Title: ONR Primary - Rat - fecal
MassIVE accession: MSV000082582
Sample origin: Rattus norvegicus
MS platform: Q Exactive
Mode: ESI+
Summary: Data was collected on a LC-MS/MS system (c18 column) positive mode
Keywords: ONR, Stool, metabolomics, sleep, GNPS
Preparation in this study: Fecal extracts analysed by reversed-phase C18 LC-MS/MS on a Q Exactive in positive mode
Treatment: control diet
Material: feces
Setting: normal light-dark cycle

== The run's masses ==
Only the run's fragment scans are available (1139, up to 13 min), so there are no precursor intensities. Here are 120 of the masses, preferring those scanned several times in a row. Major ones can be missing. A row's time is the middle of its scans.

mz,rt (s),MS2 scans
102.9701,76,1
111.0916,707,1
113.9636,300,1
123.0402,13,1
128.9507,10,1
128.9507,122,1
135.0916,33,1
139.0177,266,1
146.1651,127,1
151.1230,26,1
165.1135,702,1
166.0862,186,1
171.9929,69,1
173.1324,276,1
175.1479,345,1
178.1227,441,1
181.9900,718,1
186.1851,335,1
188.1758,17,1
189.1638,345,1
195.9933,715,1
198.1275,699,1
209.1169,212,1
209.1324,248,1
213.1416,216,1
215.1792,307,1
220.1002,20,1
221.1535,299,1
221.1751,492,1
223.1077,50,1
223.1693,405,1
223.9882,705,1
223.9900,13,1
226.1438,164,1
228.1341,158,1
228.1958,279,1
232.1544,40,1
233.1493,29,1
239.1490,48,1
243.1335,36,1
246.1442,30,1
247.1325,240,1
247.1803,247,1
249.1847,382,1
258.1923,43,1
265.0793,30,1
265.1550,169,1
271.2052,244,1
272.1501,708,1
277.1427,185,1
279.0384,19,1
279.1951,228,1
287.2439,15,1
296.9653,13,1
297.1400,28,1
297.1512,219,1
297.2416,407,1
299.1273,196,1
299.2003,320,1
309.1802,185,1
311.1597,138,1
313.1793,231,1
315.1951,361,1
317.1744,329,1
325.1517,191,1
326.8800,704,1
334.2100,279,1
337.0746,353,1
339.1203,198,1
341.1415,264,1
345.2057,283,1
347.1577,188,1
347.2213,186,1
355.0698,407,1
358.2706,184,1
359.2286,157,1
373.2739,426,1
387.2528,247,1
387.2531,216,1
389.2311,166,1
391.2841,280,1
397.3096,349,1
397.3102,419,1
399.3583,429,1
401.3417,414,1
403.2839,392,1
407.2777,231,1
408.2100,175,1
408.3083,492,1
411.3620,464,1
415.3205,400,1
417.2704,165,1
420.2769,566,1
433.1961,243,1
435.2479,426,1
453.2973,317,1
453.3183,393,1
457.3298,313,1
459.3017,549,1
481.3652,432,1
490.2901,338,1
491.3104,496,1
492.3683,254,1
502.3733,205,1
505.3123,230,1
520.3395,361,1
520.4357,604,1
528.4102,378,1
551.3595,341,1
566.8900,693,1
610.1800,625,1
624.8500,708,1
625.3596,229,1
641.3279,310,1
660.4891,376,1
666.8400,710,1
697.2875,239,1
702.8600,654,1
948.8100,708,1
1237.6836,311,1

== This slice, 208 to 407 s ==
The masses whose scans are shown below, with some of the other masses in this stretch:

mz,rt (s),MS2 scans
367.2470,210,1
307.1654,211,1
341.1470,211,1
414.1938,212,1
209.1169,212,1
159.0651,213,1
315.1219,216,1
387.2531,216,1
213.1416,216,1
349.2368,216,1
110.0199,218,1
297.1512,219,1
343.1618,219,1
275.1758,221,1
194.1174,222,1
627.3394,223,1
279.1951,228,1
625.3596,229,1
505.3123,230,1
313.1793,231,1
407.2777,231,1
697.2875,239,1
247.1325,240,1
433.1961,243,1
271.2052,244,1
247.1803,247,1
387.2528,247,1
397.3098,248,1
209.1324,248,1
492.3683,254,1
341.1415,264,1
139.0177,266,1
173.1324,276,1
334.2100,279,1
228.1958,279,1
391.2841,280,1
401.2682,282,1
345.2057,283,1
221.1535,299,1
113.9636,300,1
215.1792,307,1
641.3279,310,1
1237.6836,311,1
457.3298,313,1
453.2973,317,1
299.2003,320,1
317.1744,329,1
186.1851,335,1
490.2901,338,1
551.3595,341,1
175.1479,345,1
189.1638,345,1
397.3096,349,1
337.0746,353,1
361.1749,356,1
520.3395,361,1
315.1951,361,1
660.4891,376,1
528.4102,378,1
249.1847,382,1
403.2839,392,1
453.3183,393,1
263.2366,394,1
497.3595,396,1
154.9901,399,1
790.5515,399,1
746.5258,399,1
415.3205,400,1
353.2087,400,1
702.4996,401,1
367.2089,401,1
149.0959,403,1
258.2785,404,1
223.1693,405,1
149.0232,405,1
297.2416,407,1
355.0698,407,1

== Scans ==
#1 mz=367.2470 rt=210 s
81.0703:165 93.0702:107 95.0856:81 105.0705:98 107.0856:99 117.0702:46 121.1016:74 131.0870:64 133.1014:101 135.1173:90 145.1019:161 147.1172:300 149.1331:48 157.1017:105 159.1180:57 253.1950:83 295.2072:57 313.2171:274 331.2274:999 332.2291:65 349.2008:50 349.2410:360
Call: Likely formula C21H34O5 ([M+H]+, ion C21H35O5+). (p = 0.79). Likely class: Steroids and steroid derivatives.
Annotated peaks:
- m/z 81.0703 C6H9+
- m/z 93.0702 C7H9+
- m/z 95.0856 C7H11+
- m/z 105.0705 C8H9+
- m/z 107.0856 C8H11+
- m/z 117.0702 C9H9+
- m/z 121.1016 C9H13+
- m/z 133.1014 C10H13+
- m/z 135.1173 C10H15+
- m/z 145.1019 C11H13+
- m/z 147.1172 C11H15+
- m/z 149.1331 C11H17+
- m/z 157.1017 C12H13+
- m/z 159.1180 C12H15+
- m/z 253.1950 C19H25+
- m/z 295.2072 C21H27O+
- m/z 313.2171 C21H29O2+ (3 H2O lost)
- m/z 331.2274 C21H31O3+ (2 H2O lost)
Structure candidates for C21H34O5 [M+H]+, most likely first:
- Cortolone, CC12CCC(O)CC1CCC1C2C(=O)CC2(C)C1CCC2(O)C(O)CO: 32%
- 15(R)-15-methyl Prostaglandin D2, CCCCCC(C)(O)C=CC1C(=O)CC(O)C1CC=CCCCC(=O)O: 5%
- something else: 63%

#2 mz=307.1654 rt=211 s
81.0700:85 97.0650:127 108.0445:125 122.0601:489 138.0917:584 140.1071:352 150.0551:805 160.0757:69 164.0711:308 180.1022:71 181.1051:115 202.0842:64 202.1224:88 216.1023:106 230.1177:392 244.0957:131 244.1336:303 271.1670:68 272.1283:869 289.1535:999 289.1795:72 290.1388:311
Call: Composition C16H23N2O4+; not identified further. (p = 0.98).
Annotated peaks:
- m/z 81.0700 C6H9+
- m/z 97.0650 C6H9O+
- m/z 108.0445 C6H6NO+ (C10H17NO3 lost)
- m/z 122.0601 C7H8NO+ (C9H15NO3 lost)
- m/z 138.0917 C8H12NO+ (C8H11NO3 lost)
- m/z 140.1071 C8H14NO+ (C8H9NO3 lost)
- m/z 150.0551 C8H8NO2+ (C8H15NO2 lost)
- m/z 160.0757 C10H10NO+ (C6H13NO3 lost)
- m/z 164.0711 C9H10NO2+ (C7H13NO2 lost)
- m/z 180.1022 C10H14NO2+ (C6H9NO2 lost)
- m/z 202.1224 C13H16NO+ (C3H7NO3 lost)
- m/z 216.1023 C13H14NO2+ (C3H9NO2 lost)
- m/z 230.1177 C14H16NO2+ (C2H7NO2 lost)
- m/z 244.1336 C15H18NO2+ (CH5NO2 lost)
- m/z 272.1283 C16H18NO3+ (H2O + NH3 lost)
- m/z 290.1388 C16H20NO4+ (NH3 lost)

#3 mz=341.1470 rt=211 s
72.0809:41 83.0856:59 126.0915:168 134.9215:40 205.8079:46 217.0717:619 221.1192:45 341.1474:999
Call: Best ion formula, uncertain: C17H22N2NaO4+. A better scan would help confirm this. (p = 0.80).
Annotated peaks:
- m/z 72.0809 C4H10N+
- m/z 83.0856 C6H11+
- m/z 126.0915 C7H12NO+
- m/z 217.0717 C10H12NNaO3+•
- m/z 341.1474 precursor

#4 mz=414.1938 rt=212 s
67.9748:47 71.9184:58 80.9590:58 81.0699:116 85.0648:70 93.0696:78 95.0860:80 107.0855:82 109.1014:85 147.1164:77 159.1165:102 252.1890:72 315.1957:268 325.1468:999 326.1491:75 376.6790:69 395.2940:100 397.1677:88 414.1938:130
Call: Best ion formula, uncertain: C20H32NO6S+. A better scan would help confirm this. (p = 0.73).
Annotated peaks:
- m/z 81.0699 C6H9+
- m/z 85.0648 C5H9O+
- m/z 93.0696 C7H9+
- m/z 95.0860 C7H11+
- m/z 107.0855 C8H11+
- m/z 109.1014 C8H13+
- m/z 147.1164 C11H15+
- m/z 159.1165 C12H15+
- m/z 315.1957 C20H27O3+
- m/z 325.1468 C17H25O4S+ (C3H7NO2 lost)
- m/z 397.1677 C20H29O6S+ (NH3 lost)
- m/z 414.1938 precursor

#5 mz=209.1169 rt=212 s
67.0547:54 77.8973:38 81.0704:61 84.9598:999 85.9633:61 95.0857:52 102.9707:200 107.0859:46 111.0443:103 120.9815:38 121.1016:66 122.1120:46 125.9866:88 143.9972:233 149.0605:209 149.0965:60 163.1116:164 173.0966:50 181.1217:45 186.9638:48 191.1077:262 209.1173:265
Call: Composition C12H17O3+; not identified further. Some main peaks are unassigned, so the spectrum may be mixed.

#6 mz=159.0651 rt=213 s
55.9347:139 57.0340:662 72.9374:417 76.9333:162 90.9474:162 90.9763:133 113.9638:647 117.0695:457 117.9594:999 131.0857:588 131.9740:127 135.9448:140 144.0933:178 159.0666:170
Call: Best ion formula, uncertain: C7H11O4+. A better scan would help confirm this.

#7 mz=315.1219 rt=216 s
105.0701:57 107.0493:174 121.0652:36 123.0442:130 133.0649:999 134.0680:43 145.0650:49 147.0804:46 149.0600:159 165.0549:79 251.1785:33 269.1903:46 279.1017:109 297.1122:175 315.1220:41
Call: Likely formula C18H18O5 ([M+H]+, ion C18H19O5+). (p = 0.99). Likely class: Furanoid lignans.
Annotated peaks:
- m/z 105.0701 C8H9+
- m/z 107.0493 C7H7O+
- m/z 123.0442 C7H7O2+ (C11H12O3 lost)
- m/z 133.0649 C9H9O+ (C9H10O4 lost)
- m/z 145.0650 C10H9O+ (C8H10O4 lost)
- m/z 147.0804 C10H11O+ (C8H8O4 lost)
- m/z 149.0600 C9H9O2+ (C9H10O3 lost)
- m/z 165.0549 C9H9O3+ (C9H10O2 lost)
- m/z 279.1017 C18H15O3+ (2 H2O lost)
- m/z 297.1122 C18H17O4+ (H2O lost)
- m/z 315.1220 precursor
Structure candidates for C18H18O5 [M+H]+, most likely first:
- 5-Hydroxyenterolactone, O=C1OCC(Cc2cccc(O)c2)C1Cc1cc(O)cc(O)c1: 26%
- 4'-Hydroxyenterolactone, O=C1OCC(Cc2ccc(O)c(O)c2)C1Cc1cccc(O)c1: 10%
- 4-Hydroxyenterolactone, O=C1OCC(Cc2cccc(O)c2)C1Cc1ccc(O)c(O)c1: 8%
- 6'-Hydroxyenterolactone, O=C1OCC(Cc2cc(O)ccc2O)C1Cc1cccc(O)c1: 4%
- 6-Hydroxyenterolactone, O=C1OCC(Cc2cccc(O)c2)C1Cc1cc(O)ccc1O: 4%
- something else: 48%

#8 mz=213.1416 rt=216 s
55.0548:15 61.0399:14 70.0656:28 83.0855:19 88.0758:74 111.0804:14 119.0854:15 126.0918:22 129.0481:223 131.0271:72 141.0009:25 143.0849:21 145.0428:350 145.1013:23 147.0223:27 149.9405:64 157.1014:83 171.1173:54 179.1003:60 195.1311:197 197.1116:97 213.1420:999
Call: Losses from the precursor: H2O to 195.1311. Small ions: 83.0855 C6H11+, 70.0656 C4H8N+. No formula scored well. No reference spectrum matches.

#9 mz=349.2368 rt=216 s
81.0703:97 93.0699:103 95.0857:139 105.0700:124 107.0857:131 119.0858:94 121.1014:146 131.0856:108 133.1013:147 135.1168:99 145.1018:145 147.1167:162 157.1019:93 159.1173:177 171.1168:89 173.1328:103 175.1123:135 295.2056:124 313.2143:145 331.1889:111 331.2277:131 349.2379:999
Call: [M+H]+ of C21H32O4; probably Alfadolone, CC12CC(=O)C3C(CCC4CC(O)CCC43C)C1CCC2C(=O)CO or a near isomer. (p = 0.82).
Annotated peaks:
- m/z 81.0703 C6H9+
- m/z 93.0699 C7H9+
- m/z 95.0857 C7H11+
- m/z 105.0700 C8H9+
- m/z 107.0857 C8H11+
- m/z 119.0858 C9H11+
- m/z 121.1014 C9H13+
- m/z 131.0856 C10H11+
- m/z 133.1013 C10H13+
- m/z 135.1168 C10H15+
- m/z 145.1018 C11H13+
- m/z 147.1167 C11H15+
- m/z 157.1019 C12H13+ (C9H20O4 lost)
- m/z 159.1173 C12H15+ (C9H18O4 lost)
- m/z 171.1168 C13H15+ (C8H18O4 lost)
- m/z 173.1328 C13H17+ (C8H16O4 lost)
- m/z 175.1123 C12H15O+ (C9H18O3 lost)
- m/z 295.2056 C21H27O+ (3 H2O lost)
- m/z 331.2277 C21H31O3+ (H2O lost)
- m/z 349.2379 precursor
Structure candidates for C21H32O4 [M+H]+, most likely first:
- Alfadolone, CC12CC(=O)C3C(CCC4CC(O)CCC43C)C1CCC2C(=O)CO: 45%
- CC(O)C1CCC2C3=CC(=O)C4CC(O)C(O)CC4(C)C3CCC21C: 11%
- CC(=O)C1(O)CCC2C3CCC4CC(O)CCC4(C)C3C(=O)CC21C: 8%
- CC(=O)C1CCC2C3CCC4CC(O)C(O)CC4(C)C3C(=O)CC12C: 7%
- CC1(O)CCC2C(C1)C(=O)CC1C2CCC2(C)C(C(=O)CO)CCC12: 5%
- something else: 24%

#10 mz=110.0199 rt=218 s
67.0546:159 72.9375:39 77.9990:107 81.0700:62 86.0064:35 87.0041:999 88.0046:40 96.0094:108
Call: No formula scored well. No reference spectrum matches.

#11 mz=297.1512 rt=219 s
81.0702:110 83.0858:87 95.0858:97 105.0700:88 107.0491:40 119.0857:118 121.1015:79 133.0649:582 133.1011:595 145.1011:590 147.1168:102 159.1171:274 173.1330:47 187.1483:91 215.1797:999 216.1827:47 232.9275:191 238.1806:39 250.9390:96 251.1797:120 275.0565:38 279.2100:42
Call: Tentative formulas, best first: C16H25O3S+, score 0.57. Under C16H25O3S+: assigned ions: 215.1797 C16H23+, 187.1483 C14H19+, 173.1330 C13H17+, 159.1171 C12H15+, 147.1168 C11H15+, 145.1011 C11H13+, 133.1011 C10H13+, 133.0649 C9H9O+, 121.1015 C9H13+, 119.0857 C9H11+, 107.0491 C7H7O+, 105.0700 C8H9+, 95.0858 C7H11+, 83.0858 C6H11+, 81.0702 C6H9+. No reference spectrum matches.

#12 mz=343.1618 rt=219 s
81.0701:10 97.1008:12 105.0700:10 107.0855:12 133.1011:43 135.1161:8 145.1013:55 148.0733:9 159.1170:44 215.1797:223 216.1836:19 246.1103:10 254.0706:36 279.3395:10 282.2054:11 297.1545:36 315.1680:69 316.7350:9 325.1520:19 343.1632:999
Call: Best ion formula, uncertain: C17H24N2NaO4+. A better scan would help confirm this. (p = 0.86).
Annotated peaks:
- m/z 81.0701 C6H9+
- m/z 97.1008 C7H13+
- m/z 105.0700 C8H9+
- m/z 107.0855 C8H11+
- m/z 133.1011 C10H13+
- m/z 145.1013 C11H13+ (C6H11N2NaO4 lost)
- m/z 159.1170 C12H15+ (C5H9N2NaO4 lost)
- m/z 215.1797 C16H23+ (CHN2NaO4 lost)
- m/z 246.1103 C12H17NNaO3+ (C5H7NO lost)
- m/z 315.1680 C16H24N2NaO3+ (CO lost)
- m/z 325.1520 C17H22N2NaO3+ (H2O lost)
- m/z 343.1632 precursor

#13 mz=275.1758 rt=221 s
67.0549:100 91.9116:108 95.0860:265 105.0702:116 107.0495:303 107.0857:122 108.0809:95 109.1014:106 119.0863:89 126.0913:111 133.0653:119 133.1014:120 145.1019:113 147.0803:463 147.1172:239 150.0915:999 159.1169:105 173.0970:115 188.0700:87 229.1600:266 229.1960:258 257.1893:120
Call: Small ions: 159.1169 C12H15+, 150.0915 C9H12NO+, 147.1172 C11H15+, 145.1019 C11H13+, 133.1014 C10H13+, 126.0913 C7H12NO+, 119.0863 C9H11+, 109.1014 C8H13+, 108.0809 C7H10N+, 107.0857 C8H11+, 107.0495 C7H7O+, 105.0702 C8H9+, 95.0860 C7H11+, 67.0549 C5H7+. Tentative formulas, best first: C16H23N2O2+, score 0.14. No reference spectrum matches.

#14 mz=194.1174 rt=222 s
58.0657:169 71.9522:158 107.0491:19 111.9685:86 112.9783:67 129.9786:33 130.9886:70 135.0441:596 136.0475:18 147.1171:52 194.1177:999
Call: Likely formula C11H16NO2 ([M]+, ion C11H16NO2+). (p = 0.81).
Annotated peaks:
- m/z 58.0657 C3H8N+ (C8H8O2 lost)
- m/z 135.0441 C8H7O2+ (C3H9N lost)
- m/z 194.1177 precursor
Structure candidates for C11H16NO2 [M]+, most likely first:
- (4-carboxyphenyl)methyl-trimethylazanium, C[N+](C)(C)Cc1ccc(C(=O)O)cc1: 48%
- (3-carboxyphenyl)methyl-trimethylazanium, C[N+](C)(C)Cc1cccc(C(=O)O)c1: 3%
- something else: 49%

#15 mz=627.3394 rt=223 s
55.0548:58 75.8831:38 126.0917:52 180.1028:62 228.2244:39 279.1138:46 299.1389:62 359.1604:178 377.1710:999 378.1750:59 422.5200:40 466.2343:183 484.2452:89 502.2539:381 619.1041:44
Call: Best ion formula, uncertain: C33H47N4O8+. (p = 0.63).
Annotated peaks:
- m/z 55.0548 C4H7+
- m/z 126.0917 C7H12NO+
- m/z 180.1028 C10H14NO2+
- m/z 279.1138 C17H15N2O2+
- m/z 299.1389 C17H19N2O3+
- m/z 359.1604 C19H23N2O5+
- m/z 377.1710 C19H25N2O6+
- m/z 466.2343 C26H32N3O5+ (C7H15NO3 lost)
- m/z 484.2452 C26H34N3O6+ (C7H13NO2 lost)
- m/z 502.2539 C26H36N3O7+ (C7H11NO lost)

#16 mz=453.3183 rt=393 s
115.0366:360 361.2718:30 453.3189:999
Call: Likely formula C24H46O6 ([M+Na]+, ion C24H46NaO6+). (p = 0.70).
Annotated peaks:
- m/z 115.0366 C3H8NaO3+
- m/z 361.2718 C21H38NaO3+ (C3H8O3 lost)
- m/z 453.3189 precursor
Structure candidates for C24H46O6 [M+Na]+, most likely first:
- Sorbitan stearate, CCCCCCCCCCCCCCCCCC(=O)OCC(O)C1OCC(O)C1O: 47%
- something else: 53%

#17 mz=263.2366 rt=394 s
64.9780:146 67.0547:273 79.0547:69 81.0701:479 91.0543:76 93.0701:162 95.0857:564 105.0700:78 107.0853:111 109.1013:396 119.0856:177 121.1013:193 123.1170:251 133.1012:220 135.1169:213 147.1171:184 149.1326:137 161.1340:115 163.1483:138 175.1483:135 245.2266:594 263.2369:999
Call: Composition C18H31O+; not identified further. (p = 1.00). Likely class: Fatty Acyls.
Annotated peaks:
- m/z 67.0547 C5H7+ (C13H24O lost)
- m/z 79.0547 C6H7+ (C12H24O lost)
- m/z 81.0701 C6H9+ (C12H22O lost)
- m/z 91.0543 C7H7+ (C11H24O lost)
- m/z 93.0701 C7H9+ (C11H22O lost)
- m/z 95.0857 C7H11+ (C11H20O lost)
- m/z 105.0700 C8H9+ (C10H22O lost)
- m/z 107.0853 C8H11+ (C10H20O lost)
- m/z 109.1013 C8H13+ (C10H18O lost)
- m/z 119.0856 C9H11+ (C9H20O lost)
- m/z 121.1013 C9H13+ (C9H18O lost)
- m/z 123.1170 C9H15+ (C9H16O lost)
- m/z 133.1012 C10H13+ (C8H18O lost)
- m/z 135.1169 C10H15+ (C8H16O lost)
- m/z 147.1171 C11H15+ (C7H16O lost)
- m/z 149.1326 C11H17+ (C7H14O lost)
- m/z 163.1483 C12H19+ (C6H12O lost)
- m/z 175.1483 C13H19+ (C5H12O lost)
- m/z 245.2266 C18H29+ (H2O lost)
- m/z 263.2369 precursor

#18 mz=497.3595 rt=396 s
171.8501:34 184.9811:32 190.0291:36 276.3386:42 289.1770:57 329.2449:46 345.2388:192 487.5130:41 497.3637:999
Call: Tentative formulas, best first: C27H49N2O6+, score 0.09. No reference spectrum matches.

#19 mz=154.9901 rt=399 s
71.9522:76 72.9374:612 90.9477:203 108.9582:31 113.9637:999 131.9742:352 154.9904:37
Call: Likely inorganic or metal-containing ion. (p = 0.80)

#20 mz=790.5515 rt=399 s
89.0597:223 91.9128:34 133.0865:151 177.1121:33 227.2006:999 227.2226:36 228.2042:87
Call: [M+NH4]+ of C38H76O15; probably CCCCCCCCCCCC(=O)OCCOCCOCCOCCOCCOCCOCCOCCOCCOCCOCCOCCOCCO or a near isomer. (p = 0.72). Likely class: Fatty Acyls.
Annotated peaks:
- m/z 89.0597 C4H9O2+
- m/z 133.0865 C6H13O3+
- m/z 227.2006 C14H27O2+

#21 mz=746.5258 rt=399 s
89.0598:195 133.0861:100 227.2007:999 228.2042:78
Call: [M+NH4]+ of C36H72O14; probably CCCCCCCCCCCC(=O)OCCOCCOCCOCCOCCOCCOCCOCCOCCOCCOCCOCCO or a near isomer. (p = 0.71). Likely class: Fatty Acyls.
Annotated peaks:
- m/z 89.0598 C4H9O2+
- m/z 133.0861 C6H13O3+
- m/z 227.2007 C14H27O2+

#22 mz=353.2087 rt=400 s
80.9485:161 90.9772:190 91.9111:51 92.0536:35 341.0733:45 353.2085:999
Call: Best ion formula, uncertain: C21H30NaO3+.

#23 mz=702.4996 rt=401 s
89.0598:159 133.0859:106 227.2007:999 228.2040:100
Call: [M+NH4]+ of C34H68O13; probably CCCCCCCCCCCC(=O)OCCOCCOCCOCCOCCOCCOCCOCCOCCOCCOCCO or a near isomer. (p = 0.75). Likely class: Fatty Acyls.
Annotated peaks:
- m/z 89.0598 C4H9O2+
- m/z 133.0859 C6H13O3+
- m/z 227.2007 C14H27O2+

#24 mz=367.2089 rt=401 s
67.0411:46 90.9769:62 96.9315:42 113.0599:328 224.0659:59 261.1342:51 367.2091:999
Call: Best ion formula, uncertain: C18H32NaO6+. (p = 0.75).
Annotated peaks:
- m/z 113.0599 C6H9O2+
- m/z 261.1342 C12H21O6+ (C6H11Na lost)
- m/z 367.2091 precursor

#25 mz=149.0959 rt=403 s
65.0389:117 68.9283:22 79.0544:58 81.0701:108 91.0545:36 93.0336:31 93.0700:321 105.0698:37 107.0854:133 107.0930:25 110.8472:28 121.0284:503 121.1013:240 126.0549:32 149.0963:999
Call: Composition C10H13O+; not identified further. (p = 1.00).
Annotated peaks:
- m/z 65.0389 C5H5+ (C5H8O lost)
- m/z 79.0544 C6H7+ (C4H6O lost)
- m/z 81.0701 C6H9+ (C4H4O lost)
- m/z 91.0545 C7H7+ (C3H6O lost)
- m/z 93.0336 C6H5O+ (C4H8 lost)
- m/z 93.0700 C7H9+ (C3H4O lost)
- m/z 105.0698 C8H9+ (C2H4O lost)
- m/z 107.0854 C8H11+ (C2H2O lost)
- m/z 121.1013 C9H13+ (CO lost)
- m/z 149.0963 precursor
Structure candidates for C10H14O2 [M+H-H2O]+, most likely first:
- Perillic acid, C=C(C)C1CC=C(C(=O)O)CC1: 46%
- something else: 54%

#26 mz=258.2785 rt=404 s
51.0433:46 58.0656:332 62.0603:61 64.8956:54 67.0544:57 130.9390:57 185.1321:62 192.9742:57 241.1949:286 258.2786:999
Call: Best ion formula, uncertain: C16H36NO+.

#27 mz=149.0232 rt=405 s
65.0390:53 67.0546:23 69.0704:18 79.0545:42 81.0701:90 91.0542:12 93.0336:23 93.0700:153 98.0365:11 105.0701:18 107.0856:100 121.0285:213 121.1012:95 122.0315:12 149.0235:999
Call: Composition C8H5O3+; not identified further. May be an in-source fragment.

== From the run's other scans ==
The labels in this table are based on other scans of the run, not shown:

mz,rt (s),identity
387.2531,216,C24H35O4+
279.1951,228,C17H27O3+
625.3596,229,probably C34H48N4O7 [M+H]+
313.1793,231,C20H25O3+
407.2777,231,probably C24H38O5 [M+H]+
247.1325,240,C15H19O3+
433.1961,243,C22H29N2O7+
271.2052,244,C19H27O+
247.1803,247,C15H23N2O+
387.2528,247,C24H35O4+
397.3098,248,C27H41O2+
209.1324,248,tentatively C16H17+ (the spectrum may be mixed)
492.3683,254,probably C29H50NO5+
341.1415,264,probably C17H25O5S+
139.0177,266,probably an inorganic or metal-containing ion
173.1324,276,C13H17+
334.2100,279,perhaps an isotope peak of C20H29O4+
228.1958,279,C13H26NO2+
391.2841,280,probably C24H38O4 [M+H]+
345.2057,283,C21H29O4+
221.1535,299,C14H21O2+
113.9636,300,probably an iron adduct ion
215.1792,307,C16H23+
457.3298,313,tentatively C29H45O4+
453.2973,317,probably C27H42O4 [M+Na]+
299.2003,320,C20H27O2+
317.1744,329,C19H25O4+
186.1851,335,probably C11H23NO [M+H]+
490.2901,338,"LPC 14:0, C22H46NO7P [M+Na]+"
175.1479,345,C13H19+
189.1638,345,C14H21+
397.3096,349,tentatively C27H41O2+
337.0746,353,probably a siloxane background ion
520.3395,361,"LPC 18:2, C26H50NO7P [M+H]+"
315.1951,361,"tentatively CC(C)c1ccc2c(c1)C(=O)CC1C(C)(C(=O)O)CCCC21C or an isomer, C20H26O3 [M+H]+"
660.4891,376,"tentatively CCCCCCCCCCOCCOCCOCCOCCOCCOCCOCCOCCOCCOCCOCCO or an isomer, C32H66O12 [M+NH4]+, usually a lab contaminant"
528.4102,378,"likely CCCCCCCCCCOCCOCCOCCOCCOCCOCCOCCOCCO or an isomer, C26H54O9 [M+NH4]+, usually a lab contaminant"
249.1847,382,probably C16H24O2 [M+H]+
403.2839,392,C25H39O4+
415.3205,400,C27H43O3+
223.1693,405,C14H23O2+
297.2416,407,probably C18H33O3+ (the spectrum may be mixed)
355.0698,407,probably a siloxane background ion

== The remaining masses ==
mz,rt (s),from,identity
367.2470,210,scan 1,probably C21H34O5 [M+H]+
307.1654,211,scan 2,C16H23N2O4+
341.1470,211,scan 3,tentatively C17H22N2NaO4+
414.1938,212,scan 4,tentatively C20H32NO6S+
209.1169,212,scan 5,probably C12H17O3+ (the spectrum may be mixed)
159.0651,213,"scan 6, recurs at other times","tentatively C7H11O4+ (perhaps background, or a peak's tail)"
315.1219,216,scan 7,probably C18H18O5 [M+H]+
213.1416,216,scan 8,unknown
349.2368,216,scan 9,"likely Alfadolone or an isomer, C21H32O4 [M+H]+"
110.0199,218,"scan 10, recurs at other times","unknown (perhaps background, or a peak's tail)"
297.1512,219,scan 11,unknown
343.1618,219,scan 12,tentatively C17H24N2NaO4+
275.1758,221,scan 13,unknown
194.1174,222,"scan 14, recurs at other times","probably C11H16NO2 [M]+ (perhaps background, or a peak's tail)"
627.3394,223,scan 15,tentatively C33H47N4O8+
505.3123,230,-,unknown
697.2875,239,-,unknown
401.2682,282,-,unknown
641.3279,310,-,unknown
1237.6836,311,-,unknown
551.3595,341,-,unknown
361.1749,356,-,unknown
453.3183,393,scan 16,probably C24H46O6 [M+Na]+
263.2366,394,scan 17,C18H31O+
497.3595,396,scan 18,unknown
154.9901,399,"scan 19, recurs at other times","probably an inorganic or metal-containing ion (perhaps background, or a peak's tail)"
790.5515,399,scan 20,"likely CCCCCCCCCCCC(=O)OCCOCCOCCOCCOCCOCCOCCOCCOCCOCCOCCOCCOCCO or an isomer, C38H76O15 [M+NH4]+, usually a lab contaminant"
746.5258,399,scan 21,"likely CCCCCCCCCCCC(=O)OCCOCCOCCOCCOCCOCCOCCOCCOCCOCCOCCOCCO or an isomer, C36H72O14 [M+NH4]+, usually a lab contaminant"
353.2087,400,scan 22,tentatively C21H30NaO3+
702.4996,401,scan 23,"likely CCCCCCCCCCCC(=O)OCCOCCOCCOCCOCCOCCOCCOCCOCCOCCOCCO or an isomer, C34H68O13 [M+NH4]+, usually a lab contaminant"
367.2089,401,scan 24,tentatively C18H32NaO6+
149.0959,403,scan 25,C10H13O+
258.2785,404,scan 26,tentatively C16H36NO+
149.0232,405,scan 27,probably C8H5O3+